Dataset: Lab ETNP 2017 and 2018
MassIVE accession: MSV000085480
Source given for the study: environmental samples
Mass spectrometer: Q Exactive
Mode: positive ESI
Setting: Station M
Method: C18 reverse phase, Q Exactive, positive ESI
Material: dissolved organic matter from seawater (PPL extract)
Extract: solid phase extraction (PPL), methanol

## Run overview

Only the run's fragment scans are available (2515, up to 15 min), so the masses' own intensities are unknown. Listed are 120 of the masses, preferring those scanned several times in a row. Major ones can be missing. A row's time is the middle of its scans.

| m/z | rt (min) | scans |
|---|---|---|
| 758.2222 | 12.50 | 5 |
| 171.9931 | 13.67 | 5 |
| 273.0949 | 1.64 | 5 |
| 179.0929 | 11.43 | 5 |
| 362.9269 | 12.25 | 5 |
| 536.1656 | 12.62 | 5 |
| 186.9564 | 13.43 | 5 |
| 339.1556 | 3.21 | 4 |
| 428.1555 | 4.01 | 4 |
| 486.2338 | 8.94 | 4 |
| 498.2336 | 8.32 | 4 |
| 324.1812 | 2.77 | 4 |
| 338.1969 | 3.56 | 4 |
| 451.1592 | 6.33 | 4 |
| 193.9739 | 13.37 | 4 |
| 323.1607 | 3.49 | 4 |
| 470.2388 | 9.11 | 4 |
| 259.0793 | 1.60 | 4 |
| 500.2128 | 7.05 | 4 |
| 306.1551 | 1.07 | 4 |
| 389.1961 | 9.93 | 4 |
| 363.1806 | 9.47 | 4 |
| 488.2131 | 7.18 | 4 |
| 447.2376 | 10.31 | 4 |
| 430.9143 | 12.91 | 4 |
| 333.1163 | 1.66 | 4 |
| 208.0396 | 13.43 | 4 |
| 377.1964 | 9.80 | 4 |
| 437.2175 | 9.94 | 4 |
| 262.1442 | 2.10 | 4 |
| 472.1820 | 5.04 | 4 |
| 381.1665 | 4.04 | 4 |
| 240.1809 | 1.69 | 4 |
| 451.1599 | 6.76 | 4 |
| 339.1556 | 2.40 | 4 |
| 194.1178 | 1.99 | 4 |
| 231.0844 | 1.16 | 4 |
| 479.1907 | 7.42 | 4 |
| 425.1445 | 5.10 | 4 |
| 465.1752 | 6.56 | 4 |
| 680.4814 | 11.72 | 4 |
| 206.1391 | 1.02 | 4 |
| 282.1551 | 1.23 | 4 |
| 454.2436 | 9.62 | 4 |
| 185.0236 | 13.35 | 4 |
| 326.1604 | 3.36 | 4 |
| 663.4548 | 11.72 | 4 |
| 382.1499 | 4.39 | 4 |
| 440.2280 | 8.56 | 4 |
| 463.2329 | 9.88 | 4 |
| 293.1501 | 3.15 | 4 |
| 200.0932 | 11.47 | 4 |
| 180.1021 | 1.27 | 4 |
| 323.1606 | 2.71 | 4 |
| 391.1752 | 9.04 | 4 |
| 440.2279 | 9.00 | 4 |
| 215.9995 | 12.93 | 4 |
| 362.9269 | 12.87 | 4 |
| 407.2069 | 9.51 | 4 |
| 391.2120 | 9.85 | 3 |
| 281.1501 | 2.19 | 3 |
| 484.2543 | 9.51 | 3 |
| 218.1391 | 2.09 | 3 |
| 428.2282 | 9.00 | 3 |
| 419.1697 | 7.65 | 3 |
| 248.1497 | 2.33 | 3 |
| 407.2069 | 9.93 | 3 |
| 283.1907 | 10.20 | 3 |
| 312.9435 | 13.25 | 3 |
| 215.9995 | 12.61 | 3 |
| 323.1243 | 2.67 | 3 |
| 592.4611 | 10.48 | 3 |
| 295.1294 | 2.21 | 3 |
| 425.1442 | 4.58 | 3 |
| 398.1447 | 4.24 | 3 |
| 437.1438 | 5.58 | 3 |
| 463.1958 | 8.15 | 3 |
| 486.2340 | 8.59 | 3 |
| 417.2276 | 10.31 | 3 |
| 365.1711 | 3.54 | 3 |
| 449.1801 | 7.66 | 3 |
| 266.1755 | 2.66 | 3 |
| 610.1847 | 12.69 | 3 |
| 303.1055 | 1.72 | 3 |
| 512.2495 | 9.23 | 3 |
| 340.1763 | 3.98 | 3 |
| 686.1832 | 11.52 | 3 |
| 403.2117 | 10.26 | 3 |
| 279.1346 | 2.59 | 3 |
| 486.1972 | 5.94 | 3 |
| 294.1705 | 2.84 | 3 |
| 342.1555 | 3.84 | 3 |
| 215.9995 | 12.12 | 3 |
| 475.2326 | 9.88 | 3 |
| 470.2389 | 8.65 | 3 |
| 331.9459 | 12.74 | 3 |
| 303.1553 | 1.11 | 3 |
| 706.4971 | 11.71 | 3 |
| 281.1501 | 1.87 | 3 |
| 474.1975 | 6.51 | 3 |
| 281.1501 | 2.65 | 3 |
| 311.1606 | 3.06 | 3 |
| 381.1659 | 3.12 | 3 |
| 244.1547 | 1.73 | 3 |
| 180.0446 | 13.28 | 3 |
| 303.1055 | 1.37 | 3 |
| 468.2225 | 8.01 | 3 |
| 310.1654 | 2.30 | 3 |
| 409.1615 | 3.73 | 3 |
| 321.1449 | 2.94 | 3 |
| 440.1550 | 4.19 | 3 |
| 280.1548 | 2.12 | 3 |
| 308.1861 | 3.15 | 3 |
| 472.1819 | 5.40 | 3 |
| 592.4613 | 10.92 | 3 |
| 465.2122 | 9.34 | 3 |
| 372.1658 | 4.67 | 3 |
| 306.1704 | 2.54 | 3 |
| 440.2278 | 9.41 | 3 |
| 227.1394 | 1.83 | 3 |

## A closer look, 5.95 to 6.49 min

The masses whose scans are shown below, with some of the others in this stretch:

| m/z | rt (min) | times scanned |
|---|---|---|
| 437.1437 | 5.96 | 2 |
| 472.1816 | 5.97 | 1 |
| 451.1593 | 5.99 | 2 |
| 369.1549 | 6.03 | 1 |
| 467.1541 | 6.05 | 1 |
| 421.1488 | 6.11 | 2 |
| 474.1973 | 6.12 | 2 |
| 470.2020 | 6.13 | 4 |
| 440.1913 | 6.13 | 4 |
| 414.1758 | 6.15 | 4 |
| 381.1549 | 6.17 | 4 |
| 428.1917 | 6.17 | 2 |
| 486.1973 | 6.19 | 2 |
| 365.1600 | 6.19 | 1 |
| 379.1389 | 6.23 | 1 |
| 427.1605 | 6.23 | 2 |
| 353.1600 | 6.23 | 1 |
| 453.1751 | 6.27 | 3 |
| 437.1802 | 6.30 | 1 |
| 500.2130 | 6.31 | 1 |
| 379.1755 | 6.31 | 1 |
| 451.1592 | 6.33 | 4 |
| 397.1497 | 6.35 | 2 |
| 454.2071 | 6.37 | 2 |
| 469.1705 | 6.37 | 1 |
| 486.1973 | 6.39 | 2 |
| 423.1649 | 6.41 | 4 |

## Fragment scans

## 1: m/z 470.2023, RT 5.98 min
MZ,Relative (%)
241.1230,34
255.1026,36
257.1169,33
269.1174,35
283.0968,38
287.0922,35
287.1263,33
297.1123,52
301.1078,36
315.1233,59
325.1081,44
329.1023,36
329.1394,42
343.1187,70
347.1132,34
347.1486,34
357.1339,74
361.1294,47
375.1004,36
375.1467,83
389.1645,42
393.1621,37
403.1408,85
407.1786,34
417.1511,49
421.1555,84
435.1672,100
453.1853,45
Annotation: Ion formula C22H32NO10+; adduct and structure open.

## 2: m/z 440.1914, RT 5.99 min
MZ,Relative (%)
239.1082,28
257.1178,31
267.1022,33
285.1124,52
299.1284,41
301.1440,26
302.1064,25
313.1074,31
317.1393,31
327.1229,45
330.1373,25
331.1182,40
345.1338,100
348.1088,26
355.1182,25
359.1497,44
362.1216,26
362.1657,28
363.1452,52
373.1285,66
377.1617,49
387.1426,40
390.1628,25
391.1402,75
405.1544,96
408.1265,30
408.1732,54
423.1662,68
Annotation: Ion C21H30NO9+, likely [M+NH4]+ of C21H26O9; structure open.
Assigned peaks: 257.1178 = C16H17O3+; 299.1284 = C18H19O4+; 301.1440 = C18H21O4+; 313.1074 = C18H17O5+; 317.1393 = C18H21O5+; 327.1229 = C19H19O5+; 331.1182 = C18H19O6+; 345.1338 = C19H21O6+; 355.1182 = C20H19O6+; 359.1497 = C20H23O6+; 363.1452 = C19H23O7+ loss of C2H7NO2; 373.1285 = C20H21O7+; 391.1402 = C20H23O8+; 405.1544 = C21H25O8+ loss of H2O + NH3; 423.1662 = C21H27O9+ loss of NH3

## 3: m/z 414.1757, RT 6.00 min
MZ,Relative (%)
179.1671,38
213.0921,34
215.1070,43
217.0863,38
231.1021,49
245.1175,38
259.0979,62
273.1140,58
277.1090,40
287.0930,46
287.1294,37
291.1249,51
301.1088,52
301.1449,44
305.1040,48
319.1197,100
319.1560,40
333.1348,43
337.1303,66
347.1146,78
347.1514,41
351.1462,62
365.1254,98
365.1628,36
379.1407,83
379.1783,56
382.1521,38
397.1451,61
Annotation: Ion formula C19H28NO9+; adduct and structure open.

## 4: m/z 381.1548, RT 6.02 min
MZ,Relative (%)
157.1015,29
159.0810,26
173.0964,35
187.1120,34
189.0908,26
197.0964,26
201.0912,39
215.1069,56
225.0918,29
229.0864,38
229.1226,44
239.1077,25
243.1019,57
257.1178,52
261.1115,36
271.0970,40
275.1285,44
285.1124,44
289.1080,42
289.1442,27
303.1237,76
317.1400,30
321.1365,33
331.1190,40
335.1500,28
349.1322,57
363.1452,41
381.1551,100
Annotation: Ion C19H25O8+, likely [M+H]+ of C19H24O8; structure open.
Assigned peaks: 157.1015 = C12H13+; 159.0810 = C11H11O+; 173.0964 = C12H13O+; 187.1120 = C13H15O+; 189.0908 = C12H13O2+; 197.0964 = C14H13O+; 201.0912 = C13H13O2+; 215.1069 = C14H15O2+; 229.0864 = C14H13O3+; 229.1226 = C15H17O2+; 239.1077 = C16H15O2+; 243.1019 = C15H15O3+; 257.1178 = C16H17O3+; 271.0970 = C16H15O4+; 275.1285 = C16H19O4+; 285.1124 = C17H17O4+; 289.1080 = C16H17O5+ loss of C3H8O3; 289.1442 = C17H21O4+ loss of C2H4O4; 303.1237 = C17H19O5+ loss of C2H6O3; 317.1400 = C18H21O5+ loss of CH2O2 + H2O; 331.1190 = C18H19O6+; 335.1500 = C18H23O6+ loss of CH2O2; 363.1452 = C19H23O7+ loss of H2O; 381.1551 = C19H25O8+ precursor

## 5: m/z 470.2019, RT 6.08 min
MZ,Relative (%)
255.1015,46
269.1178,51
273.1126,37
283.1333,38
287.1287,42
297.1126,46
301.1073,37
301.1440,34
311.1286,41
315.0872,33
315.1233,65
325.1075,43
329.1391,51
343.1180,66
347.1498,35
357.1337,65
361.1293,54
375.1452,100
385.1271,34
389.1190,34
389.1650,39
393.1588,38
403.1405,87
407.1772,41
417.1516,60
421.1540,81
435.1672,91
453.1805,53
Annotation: Ion C22H32NO10+, likely [M+NH4]+ of C22H28O10; structure open.
Assigned peaks: 255.1015 = C16H15O3+; 273.1126 = C16H17O4+; 287.1287 = C17H19O4+; 301.1440 = C18H21O4+; 311.1286 = C19H19O4+; 325.1075 = C19H17O5+; 329.1391 = C19H21O5+; 343.1180 = C19H19O6+; 347.1498 = C19H23O6+; 357.1337 = C20H21O6+; 361.1293 = C19H21O7+; 375.1452 = C20H23O7+; 403.1405 = C21H23O8+; 435.1672 = C22H27O9+ loss of H2O + NH3

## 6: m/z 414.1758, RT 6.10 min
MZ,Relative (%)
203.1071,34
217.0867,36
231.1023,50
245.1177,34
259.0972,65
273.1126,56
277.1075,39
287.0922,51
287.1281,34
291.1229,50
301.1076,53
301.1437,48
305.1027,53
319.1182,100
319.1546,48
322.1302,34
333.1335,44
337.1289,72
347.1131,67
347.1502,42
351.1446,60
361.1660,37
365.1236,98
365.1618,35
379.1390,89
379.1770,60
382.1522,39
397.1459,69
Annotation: Ion formula C19H28NO9+; adduct and structure open.
Assigned peaks: 203.1071 = C13H15O2+; 217.0867 = C13H13O3+; 231.1023 = C14H15O3+; 245.1177 = C15H17O3+; 273.1126 = C16H17O4+; 277.1075 = C15H17O5+; 287.0922 = C16H15O5+; 287.1281 = C17H19O4+; 291.1229 = C16H19O5+; 301.1076 = C17H17O5+; 301.1437 = C18H21O4+; 305.1027 = C16H17O6+; 319.1182 = C17H19O6+; 319.1546 = C18H23O5+ loss of CH5NO4; 322.1302 = C16H20NO6+ loss of C3H8O3; 333.1335 = C18H21O6+; 337.1289 = C17H21O7+ loss of C2H7NO2; 347.1131 = C18H19O7+; 351.1446 = C18H23O7+ loss of CH5NO2; 365.1236 = C18H21O8+; 379.1390 = C19H23O8+ loss of H2O + NH3

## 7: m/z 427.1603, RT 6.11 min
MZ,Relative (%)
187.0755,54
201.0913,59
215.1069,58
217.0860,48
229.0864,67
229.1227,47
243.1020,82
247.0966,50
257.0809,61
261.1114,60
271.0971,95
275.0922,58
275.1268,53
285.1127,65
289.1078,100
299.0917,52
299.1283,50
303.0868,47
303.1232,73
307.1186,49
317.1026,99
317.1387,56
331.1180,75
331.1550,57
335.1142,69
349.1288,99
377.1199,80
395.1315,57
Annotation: Ion C20H27O10+, likely [M+H]+ of C20H26O10; structure open.
Assigned peaks: 187.0755 = C12H11O2+; 201.0913 = C13H13O2+; 215.1069 = C14H15O2+; 217.0860 = C13H13O3+; 229.0864 = C14H13O3+; 229.1227 = C15H17O2+; 243.1020 = C15H15O3+; 247.0966 = C14H15O4+; 275.0922 = C15H15O5+; 285.1127 = C17H17O4+; 289.1078 = C16H17O5+; 299.0917 = C17H15O5+; 299.1283 = C18H19O4+; 303.1232 = C17H19O5+; 307.1186 = C16H19O6+; 317.1026 = C17H17O6+; 317.1387 = C18H21O5+; 331.1180 = C18H19O6+; 331.1550 = C19H23O5+ loss of CH4O5; 335.1142 = C17H19O7+ loss of C3H8O3; 349.1288 = C18H21O7+ loss of C2H6O3

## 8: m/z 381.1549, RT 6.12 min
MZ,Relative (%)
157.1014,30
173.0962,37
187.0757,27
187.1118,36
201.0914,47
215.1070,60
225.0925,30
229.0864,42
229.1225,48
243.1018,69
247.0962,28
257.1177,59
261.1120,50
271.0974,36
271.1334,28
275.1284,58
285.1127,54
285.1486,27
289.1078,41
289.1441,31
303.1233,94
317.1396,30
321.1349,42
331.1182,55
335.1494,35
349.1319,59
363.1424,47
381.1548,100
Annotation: Ion formula C19H25O8+; adduct and structure open.
Assigned peaks: 157.1014 = C12H13+; 173.0962 = C12H13O+; 187.0757 = C12H11O2+; 187.1118 = C13H15O+; 201.0914 = C13H13O2+; 215.1070 = C14H15O2+; 229.0864 = C14H13O3+; 229.1225 = C15H17O2+; 243.1018 = C15H15O3+; 247.0962 = C14H15O4+; 257.1177 = C16H17O3+; 261.1120 = C15H17O4+; 271.0974 = C16H15O4+; 271.1334 = C17H19O3+; 275.1284 = C16H19O4+; 285.1127 = C17H17O4+; 285.1486 = C18H21O3+ loss of CH4O5; 289.1078 = C16H17O5+ loss of C3H8O3; 289.1441 = C17H21O4+ loss of C2H4O4; 303.1233 = C17H19O5+ loss of C2H6O3; 317.1396 = C18H21O5+ loss of CH2O2 + H2O; 321.1349 = C17H21O6+ loss of C2H4O2; 331.1182 = C18H19O6+; 335.1494 = C18H23O6+ loss of CH2O2; 381.1548 = C19H25O8+ precursor

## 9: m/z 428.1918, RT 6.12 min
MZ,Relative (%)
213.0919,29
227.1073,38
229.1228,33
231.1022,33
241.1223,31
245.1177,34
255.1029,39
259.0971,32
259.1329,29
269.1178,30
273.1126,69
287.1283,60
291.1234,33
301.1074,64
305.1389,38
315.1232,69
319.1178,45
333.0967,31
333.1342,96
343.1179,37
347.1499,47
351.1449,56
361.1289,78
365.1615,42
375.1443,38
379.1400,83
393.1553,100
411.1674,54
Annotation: Ion C20H30NO9+, likely [M+NH4]+ of C20H26O9; structure open.
Assigned peaks: 213.0919 = C14H13O2+; 227.1073 = C15H15O2+; 229.1228 = C15H17O2+; 231.1022 = C14H15O3+; 245.1177 = C15H17O3+; 259.1329 = C16H19O3+; 269.1178 = C17H17O3+; 287.1283 = C17H19O4+; 291.1234 = C16H19O5+; 301.1074 = C17H17O5+; 305.1389 = C17H21O5+; 315.1232 = C18H19O5+; 319.1178 = C17H19O6+; 333.0967 = C17H17O7+; 333.1342 = C18H21O6+; 343.1179 = C19H19O6+; 347.1499 = C19H23O6+; 351.1449 = C18H23O7+ loss of C2H7NO2; 361.1289 = C19H21O7+; 365.1615 = C19H25O7+ loss of CH5NO2; 375.1443 = C20H23O7+ loss of 2 H2O + NH3; 379.1400 = C19H23O8+; 393.1553 = C20H25O8+ loss of H2O + NH3

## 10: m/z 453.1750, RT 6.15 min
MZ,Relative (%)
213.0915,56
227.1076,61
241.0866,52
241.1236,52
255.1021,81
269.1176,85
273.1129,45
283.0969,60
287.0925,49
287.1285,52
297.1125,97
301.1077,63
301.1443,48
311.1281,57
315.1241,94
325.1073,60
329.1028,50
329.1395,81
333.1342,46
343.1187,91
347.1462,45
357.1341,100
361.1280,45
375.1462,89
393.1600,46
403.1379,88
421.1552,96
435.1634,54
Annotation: Ion C22H29O10+, likely [M+H]+ of C22H28O10; structure open.
Assigned peaks: 213.0915 = C14H13O2+; 227.1076 = C15H15O2+; 241.0866 = C15H13O3+; 241.1236 = C16H17O2+; 255.1021 = C16H15O3+; 269.1176 = C17H17O3+; 273.1129 = C16H17O4+; 287.0925 = C16H15O5+; 287.1285 = C17H19O4+; 301.1077 = C17H17O5+; 301.1443 = C18H21O4+; 311.1281 = C19H19O4+; 315.1241 = C18H19O5+; 325.1073 = C19H17O5+; 329.1395 = C19H21O5+; 333.1342 = C18H21O6+; 343.1187 = C19H19O6+; 357.1341 = C20H21O6+; 361.1280 = C19H21O7+ loss of C3H8O3; 403.1379 = C21H23O8+

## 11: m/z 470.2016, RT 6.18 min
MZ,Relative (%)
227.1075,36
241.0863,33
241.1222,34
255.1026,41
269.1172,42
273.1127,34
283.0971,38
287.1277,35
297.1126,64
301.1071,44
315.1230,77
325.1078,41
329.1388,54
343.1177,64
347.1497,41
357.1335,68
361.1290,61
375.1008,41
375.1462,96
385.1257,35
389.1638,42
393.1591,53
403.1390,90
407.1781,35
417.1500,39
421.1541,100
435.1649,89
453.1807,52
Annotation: Ion formula C22H32NO10+; adduct and structure open.
Assigned peaks: 227.1075 = C15H15O2+; 241.0863 = C15H13O3+; 241.1222 = C16H17O2+; 255.1026 = C16H15O3+; 273.1127 = C16H17O4+; 287.1277 = C17H19O4+; 325.1078 = C19H17O5+; 329.1388 = C19H21O5+; 343.1177 = C19H19O6+; 347.1497 = C19H23O6+; 357.1335 = C20H21O6+; 361.1290 = C19H21O7+; 403.1390 = C21H23O8+; 407.1781 = C17H29NO10+•; 435.1649 = C22H27O9+ loss of H2O + NH3

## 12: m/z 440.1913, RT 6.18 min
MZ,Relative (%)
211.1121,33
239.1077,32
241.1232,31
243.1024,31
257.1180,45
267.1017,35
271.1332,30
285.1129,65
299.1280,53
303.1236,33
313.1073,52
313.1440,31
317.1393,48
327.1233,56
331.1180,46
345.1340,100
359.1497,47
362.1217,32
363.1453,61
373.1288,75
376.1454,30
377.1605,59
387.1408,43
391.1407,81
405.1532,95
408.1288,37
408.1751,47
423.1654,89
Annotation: Ion formula C21H30NO9+; adduct and structure open.
Assigned peaks: 211.1121 = C15H15O+; 239.1077 = C16H15O2+; 241.1232 = C16H17O2+; 243.1024 = C15H15O3+; 257.1180 = C16H17O3+; 271.1332 = C17H19O3+; 299.1280 = C18H19O4+; 303.1236 = C17H19O5+; 313.1073 = C18H17O5+; 313.1440 = C19H21O4+; 317.1393 = C18H21O5+; 327.1233 = C19H19O5+; 331.1180 = C18H19O6+; 345.1340 = C19H21O6+; 359.1497 = C20H23O6+; 363.1453 = C19H23O7+ loss of C2H7NO2; 373.1288 = C20H21O7+; 377.1605 = C20H25O7+ loss of CH5NO2; 391.1407 = C20H23O8+; 423.1654 = C21H27O9+ loss of NH3

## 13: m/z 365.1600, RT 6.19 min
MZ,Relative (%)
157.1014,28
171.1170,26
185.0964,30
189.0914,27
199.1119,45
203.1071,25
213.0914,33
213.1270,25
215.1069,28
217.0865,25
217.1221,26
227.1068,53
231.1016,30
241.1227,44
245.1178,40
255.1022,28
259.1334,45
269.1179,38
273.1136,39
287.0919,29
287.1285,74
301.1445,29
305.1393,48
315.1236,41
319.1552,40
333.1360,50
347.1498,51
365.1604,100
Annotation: Ion formula C19H25O7+; adduct and structure open.
Assigned peaks: 157.1014 = C12H13+; 171.1170 = C13H15+; 185.0964 = C13H13O+; 189.0914 = C12H13O2+; 199.1119 = C14H15O+; 203.1071 = C13H15O2+; 213.0914 = C14H13O2+; 213.1270 = C15H17O+; 215.1069 = C14H15O2+; 217.0865 = C13H13O3+; 217.1221 = C14H17O2+; 227.1068 = C15H15O2+; 231.1016 = C14H15O3+; 241.1227 = C16H17O2+; 245.1178 = C15H17O3+; 255.1022 = C16H15O3+; 259.1334 = C16H19O3+; 269.1179 = C17H17O3+; 273.1136 = C16H17O4+ loss of C3H8O3; 287.0919 = C16H15O5+; 287.1285 = C17H19O4+ loss of C2H6O3; 301.1445 = C18H21O4+ loss of CH2O2 + H2O; 305.1393 = C17H21O5+ loss of C2H4O2; 315.1236 = C18H19O5+; 319.1552 = C18H23O5+ loss of CH2O2; 347.1498 = C19H23O6+ loss of H2O; 365.1604 = C19H25O7+ precursor

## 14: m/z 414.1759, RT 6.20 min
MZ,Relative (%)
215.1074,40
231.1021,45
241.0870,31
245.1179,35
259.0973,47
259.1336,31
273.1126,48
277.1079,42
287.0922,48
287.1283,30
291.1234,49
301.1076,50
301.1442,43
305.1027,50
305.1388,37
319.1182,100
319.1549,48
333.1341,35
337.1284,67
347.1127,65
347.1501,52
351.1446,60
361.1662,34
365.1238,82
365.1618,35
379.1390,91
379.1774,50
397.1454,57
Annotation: Ion formula C19H28NO9+; adduct and structure open.
Assigned peaks: 215.1074 = C14H15O2+; 231.1021 = C14H15O3+; 245.1179 = C15H17O3+; 259.1336 = C16H19O3+; 273.1126 = C16H17O4+; 277.1079 = C15H17O5+; 287.0922 = C16H15O5+; 287.1283 = C17H19O4+; 291.1234 = C16H19O5+; 301.1076 = C17H17O5+; 301.1442 = C18H21O4+; 305.1027 = C16H17O6+; 305.1388 = C17H21O5+; 319.1182 = C17H19O6+; 319.1549 = C18H23O5+ loss of CH5NO4; 333.1341 = C18H21O6+; 337.1284 = C17H21O7+ loss of C2H7NO2; 347.1127 = C18H19O7+; 351.1446 = C18H23O7+ loss of CH5NO2; 365.1238 = C18H21O8+; 379.1390 = C19H23O8+ loss of H2O + NH3

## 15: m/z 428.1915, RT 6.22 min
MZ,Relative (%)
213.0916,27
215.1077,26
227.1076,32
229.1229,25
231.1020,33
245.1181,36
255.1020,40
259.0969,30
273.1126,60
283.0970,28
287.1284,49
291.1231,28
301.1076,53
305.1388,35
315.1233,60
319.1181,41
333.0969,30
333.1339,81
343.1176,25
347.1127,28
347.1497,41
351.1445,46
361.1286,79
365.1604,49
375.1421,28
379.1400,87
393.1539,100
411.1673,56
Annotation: Ion C20H30NO9+, likely [M+NH4]+ of C20H26O9; structure open.
Assigned peaks: 213.0916 = C14H13O2+; 215.1077 = C14H15O2+; 227.1076 = C15H15O2+; 229.1229 = C15H17O2+; 231.1020 = C14H15O3+; 245.1181 = C15H17O3+; 283.0970 = C17H15O4+; 287.1284 = C17H19O4+; 291.1231 = C16H19O5+; 301.1076 = C17H17O5+; 305.1388 = C17H21O5+; 315.1233 = C18H19O5+; 319.1181 = C17H19O6+; 333.0969 = C17H17O7+; 333.1339 = C18H21O6+; 343.1176 = C19H19O6+; 347.1127 = C18H19O7+; 347.1497 = C19H23O6+; 351.1445 = C18H23O7+ loss of C2H7NO2; 361.1286 = C19H21O7+; 365.1604 = C19H25O7+ loss of CH5NO2; 379.1400 = C19H23O8+; 393.1539 = C20H25O8+ loss of H2O + NH3

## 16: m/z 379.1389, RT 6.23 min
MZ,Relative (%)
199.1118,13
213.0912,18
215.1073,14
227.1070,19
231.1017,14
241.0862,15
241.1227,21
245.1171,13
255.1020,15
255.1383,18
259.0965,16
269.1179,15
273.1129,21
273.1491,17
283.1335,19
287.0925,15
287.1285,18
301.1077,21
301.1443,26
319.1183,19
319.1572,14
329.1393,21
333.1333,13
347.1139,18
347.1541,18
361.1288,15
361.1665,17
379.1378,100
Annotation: Ion formula C19H23O8+; adduct and structure open.
Assigned peaks: 199.1118 = C14H15O+; 213.0912 = C14H13O2+; 215.1073 = C14H15O2+; 227.1070 = C15H15O2+; 231.1017 = C14H15O3+; 241.0862 = C15H13O3+; 241.1227 = C16H17O2+; 245.1171 = C15H17O3+; 255.1020 = C16H15O3+; 255.1383 = C17H19O2+; 259.0965 = C15H15O4+; 269.1179 = C17H17O3+; 273.1129 = C16H17O4+; 273.1491 = C17H21O3+; 283.1335 = C18H19O3+ loss of CH4O5; 287.0925 = C16H15O5+ loss of C3H8O3; 287.1285 = C17H19O4+ loss of C2H4O4; 301.1077 = C17H17O5+ loss of C2H6O3; 301.1443 = C18H21O4+ loss of CH2O4; 319.1183 = C17H19O6+ loss of C2H4O2; 333.1333 = C18H21O6+ loss of CH2O2; 347.1139 = C18H19O7+ loss of CH4O; 361.1288 = C19H21O7+ loss of H2O; 379.1378 = C19H23O8+ precursor

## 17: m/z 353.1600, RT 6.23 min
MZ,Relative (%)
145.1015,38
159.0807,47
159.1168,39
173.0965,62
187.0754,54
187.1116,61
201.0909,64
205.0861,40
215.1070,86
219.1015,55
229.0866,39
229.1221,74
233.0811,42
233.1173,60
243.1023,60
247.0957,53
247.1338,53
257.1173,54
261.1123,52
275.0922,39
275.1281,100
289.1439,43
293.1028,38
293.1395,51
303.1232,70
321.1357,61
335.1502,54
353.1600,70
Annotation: Ion C18H25O7+, likely [M+H]+ of C18H24O7; structure open.
Assigned peaks: 145.1015 = C11H13+; 159.0807 = C11H11O+; 159.1168 = C12H15+; 173.0965 = C12H13O+; 187.0754 = C12H11O2+; 187.1116 = C13H15O+; 201.0909 = C13H13O2+; 205.0861 = C12H13O3+; 215.1070 = C14H15O2+; 219.1015 = C13H15O3+; 229.1221 = C15H17O2+; 233.0811 = C13H13O4+; 233.1173 = C14H17O3+; 243.1023 = C15H15O3+; 247.1338 = C15H19O3+; 257.1173 = C16H17O3+; 261.1123 = C15H17O4+ loss of C3H8O3; 275.0922 = C15H15O5+; 275.1281 = C16H19O4+ loss of C2H6O3; 289.1439 = C17H21O4+ loss of CH2O2 + H2O; 293.1028 = C15H17O6+ loss of C3H8O; 293.1395 = C16H21O5+ loss of C2H4O2; 303.1232 = C17H19O5+; 335.1502 = C18H23O6+ loss of H2O; 353.1600 = C18H25O7+ precursor

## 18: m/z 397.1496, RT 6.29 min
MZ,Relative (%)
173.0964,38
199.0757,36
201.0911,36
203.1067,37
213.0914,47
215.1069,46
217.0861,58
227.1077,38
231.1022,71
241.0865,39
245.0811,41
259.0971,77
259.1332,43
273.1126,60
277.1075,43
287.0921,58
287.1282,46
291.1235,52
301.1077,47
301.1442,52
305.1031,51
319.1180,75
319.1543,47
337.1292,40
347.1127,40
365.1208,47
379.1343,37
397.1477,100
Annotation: Ion C19H25O9+, likely [M+H]+ of C19H24O9; structure open.
Assigned peaks: 173.0964 = C12H13O+; 199.0757 = C13H11O2+; 201.0911 = C13H13O2+; 203.1067 = C13H15O2+; 213.0914 = C14H13O2+; 215.1069 = C14H15O2+; 217.0861 = C13H13O3+; 227.1077 = C15H15O2+; 231.1022 = C14H15O3+; 245.0811 = C14H13O4+; 259.0971 = C15H15O4+; 259.1332 = C16H19O3+; 273.1126 = C16H17O4+; 277.1075 = C15H17O5+; 287.0921 = C16H15O5+; 287.1282 = C17H19O4+; 291.1235 = C16H19O5+; 301.1077 = C17H17O5+; 301.1442 = C18H21O4+ loss of CH4O5; 305.1031 = C16H17O6+ loss of C3H8O3; 319.1180 = C17H19O6+ loss of C2H6O3; 319.1543 = C18H23O5+ loss of CH2O4; 337.1292 = C17H21O7+ loss of C2H4O2; 347.1127 = C18H19O7+; 397.1477 = C19H25O9+ precursor

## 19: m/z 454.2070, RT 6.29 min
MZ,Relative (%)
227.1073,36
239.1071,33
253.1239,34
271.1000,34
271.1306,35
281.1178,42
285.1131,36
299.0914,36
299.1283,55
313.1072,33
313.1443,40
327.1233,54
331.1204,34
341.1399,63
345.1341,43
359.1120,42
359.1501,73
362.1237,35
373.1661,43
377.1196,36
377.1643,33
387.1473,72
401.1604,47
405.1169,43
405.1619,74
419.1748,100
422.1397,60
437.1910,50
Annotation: Ion formula C22H32NO9+; adduct and structure open. Another ion of the same compound would help confirm this.

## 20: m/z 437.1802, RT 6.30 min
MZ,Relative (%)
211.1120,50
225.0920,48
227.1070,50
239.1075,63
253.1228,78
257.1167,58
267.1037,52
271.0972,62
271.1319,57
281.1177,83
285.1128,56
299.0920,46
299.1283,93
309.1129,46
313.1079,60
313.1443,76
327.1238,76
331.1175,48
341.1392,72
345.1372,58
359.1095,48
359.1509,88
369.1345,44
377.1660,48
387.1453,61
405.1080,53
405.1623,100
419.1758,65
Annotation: Ion formula C22H29O9+; adduct and structure open.
Assigned peaks: 211.1120 = C15H15O+; 225.0920 = C15H13O2+; 227.1070 = C15H15O2+; 239.1075 = C16H15O2+; 253.1228 = C17H17O2+; 257.1167 = C16H17O3+; 271.0972 = C16H15O4+; 285.1128 = C17H17O4+; 299.1283 = C18H19O4+; 309.1129 = C19H17O4+; 313.1443 = C19H21O4+; 327.1238 = C19H19O5+; 331.1175 = C18H19O6+; 341.1392 = C20H21O5+; 359.1509 = C20H23O6+ loss of C2H6O3; 369.1345 = C21H21O6+; 387.1453 = C21H23O7+

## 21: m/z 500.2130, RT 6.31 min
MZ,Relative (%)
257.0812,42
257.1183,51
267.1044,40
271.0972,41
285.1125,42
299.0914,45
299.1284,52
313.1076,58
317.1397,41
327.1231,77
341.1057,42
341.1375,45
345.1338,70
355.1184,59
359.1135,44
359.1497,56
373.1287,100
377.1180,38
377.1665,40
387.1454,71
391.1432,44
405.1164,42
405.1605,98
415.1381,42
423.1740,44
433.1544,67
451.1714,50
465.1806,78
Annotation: Ion formula C23H34NO11+; adduct and structure open. This scan alone may not settle the call.

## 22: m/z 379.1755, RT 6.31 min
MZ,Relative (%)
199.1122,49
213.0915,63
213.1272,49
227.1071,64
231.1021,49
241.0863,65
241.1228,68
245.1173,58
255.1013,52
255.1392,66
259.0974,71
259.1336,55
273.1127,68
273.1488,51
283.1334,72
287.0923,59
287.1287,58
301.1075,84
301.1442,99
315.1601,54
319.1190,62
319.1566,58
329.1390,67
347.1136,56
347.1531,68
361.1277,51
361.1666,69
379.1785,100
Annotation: Ion C20H27O7+, likely [M+H]+ of C20H26O7; structure open.
Assigned peaks: 199.1122 = C14H15O+; 213.0915 = C14H13O2+; 213.1272 = C15H17O+; 227.1071 = C15H15O2+; 231.1021 = C14H15O3+; 241.1228 = C16H17O2+; 245.1173 = C15H17O3+; 255.1392 = C17H19O2+; 259.0974 = C15H15O4+; 259.1336 = C16H19O3+; 273.1127 = C16H17O4+; 273.1488 = C17H21O3+; 283.1334 = C18H19O3+; 287.1287 = C17H19O4+ loss of C3H8O3; 301.1075 = C17H17O5+; 301.1442 = C18H21O4+ loss of C2H6O3; 315.1601 = C19H23O4+ loss of CH2O2 + H2O; 319.1190 = C17H19O6+ loss of C3H8O; 329.1390 = C19H21O5+; 361.1666 = C20H25O6+ loss of H2O; 379.1785 = C20H27O7+ precursor

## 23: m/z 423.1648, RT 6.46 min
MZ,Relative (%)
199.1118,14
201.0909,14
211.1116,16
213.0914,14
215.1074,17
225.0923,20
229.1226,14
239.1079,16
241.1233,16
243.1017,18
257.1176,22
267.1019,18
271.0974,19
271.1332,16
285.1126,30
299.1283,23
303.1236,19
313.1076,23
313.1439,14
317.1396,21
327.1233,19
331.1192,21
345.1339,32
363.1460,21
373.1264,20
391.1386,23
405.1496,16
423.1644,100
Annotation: Ion C21H27O9+, likely [M+H]+ of C21H26O9; structure open.
Assigned peaks: 199.1118 = C14H15O+; 201.0909 = C13H13O2+; 211.1116 = C15H15O+; 213.0914 = C14H13O2+; 215.1074 = C14H15O2+; 225.0923 = C15H13O2+; 229.1226 = C15H17O2+; 239.1079 = C16H15O2+; 241.1233 = C16H17O2+; 243.1017 = C15H15O3+; 257.1176 = C16H17O3+; 271.0974 = C16H15O4+; 271.1332 = C17H19O3+; 285.1126 = C17H17O4+; 299.1283 = C18H19O4+; 303.1236 = C17H19O5+; 313.1076 = C18H17O5+; 313.1439 = C19H21O4+; 317.1396 = C18H21O5+; 327.1233 = C19H19O5+; 331.1192 = C18H19O6+ loss of C3H8O3; 345.1339 = C19H21O6+ loss of C2H6O3; 391.1386 = C20H23O8+ loss of CH4O; 423.1644 = C21H27O9+ precursor

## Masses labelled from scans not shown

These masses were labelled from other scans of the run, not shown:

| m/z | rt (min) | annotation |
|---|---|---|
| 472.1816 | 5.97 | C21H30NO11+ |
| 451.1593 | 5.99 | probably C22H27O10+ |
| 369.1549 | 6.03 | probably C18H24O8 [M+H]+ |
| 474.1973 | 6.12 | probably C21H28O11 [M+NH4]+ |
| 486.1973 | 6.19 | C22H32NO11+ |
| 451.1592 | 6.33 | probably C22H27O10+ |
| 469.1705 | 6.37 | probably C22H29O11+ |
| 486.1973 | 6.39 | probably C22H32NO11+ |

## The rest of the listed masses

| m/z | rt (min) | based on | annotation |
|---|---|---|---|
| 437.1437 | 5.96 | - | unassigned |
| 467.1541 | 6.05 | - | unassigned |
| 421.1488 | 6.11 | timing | probably [M+H-2H2O]+ of the molecule that gives 474.1973 (C21H28O11) |
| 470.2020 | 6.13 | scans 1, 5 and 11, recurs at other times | probably C22H28O10 [M+NH4]+ (perhaps background, or a peak's tail) |
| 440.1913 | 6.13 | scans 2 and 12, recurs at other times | probably C21H26O9 [M+NH4]+ (perhaps background, or a peak's tail) |
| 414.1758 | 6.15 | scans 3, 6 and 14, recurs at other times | probably C19H28NO9+ (perhaps background, or a peak's tail) |
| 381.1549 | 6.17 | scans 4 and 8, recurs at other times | probably C19H24O8 [M+H]+ (perhaps background, or a peak's tail) |
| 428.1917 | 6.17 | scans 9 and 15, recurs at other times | probably C20H26O9 [M+NH4]+ (perhaps background, or a peak's tail) |
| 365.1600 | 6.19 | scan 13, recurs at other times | C19H25O7+ (perhaps background, or a peak's tail) |
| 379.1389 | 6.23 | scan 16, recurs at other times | C19H23O8+ (perhaps background, or a peak's tail) |
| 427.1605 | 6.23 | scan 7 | probably C20H26O10 [M+H]+ |
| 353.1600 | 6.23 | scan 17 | probably C18H24O7 [M+H]+ |
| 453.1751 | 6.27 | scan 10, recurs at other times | probably C22H28O10 [M+H]+ (perhaps background, or a peak's tail) |
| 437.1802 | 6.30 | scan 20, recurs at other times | C22H29O9+ (perhaps background, or a peak's tail) |
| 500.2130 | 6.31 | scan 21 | probably C23H34NO11+ |
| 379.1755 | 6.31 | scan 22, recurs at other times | probably C20H26O7 [M+H]+ (perhaps background, or a peak's tail) |
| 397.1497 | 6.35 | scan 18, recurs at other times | probably C19H24O9 [M+H]+ (perhaps background, or a peak's tail) |
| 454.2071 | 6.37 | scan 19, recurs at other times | probably C22H32NO9+ (perhaps background, or a peak's tail) |
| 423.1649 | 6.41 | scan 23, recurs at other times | probably C21H26O9 [M+H]+ (perhaps background, or a peak's tail) |

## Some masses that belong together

- At 6.12 min, 2 masses probably come from one molecule, C21H28O11: 474.1973 [M+NH4]+ and 421.1488 [M+H-2H2O]+.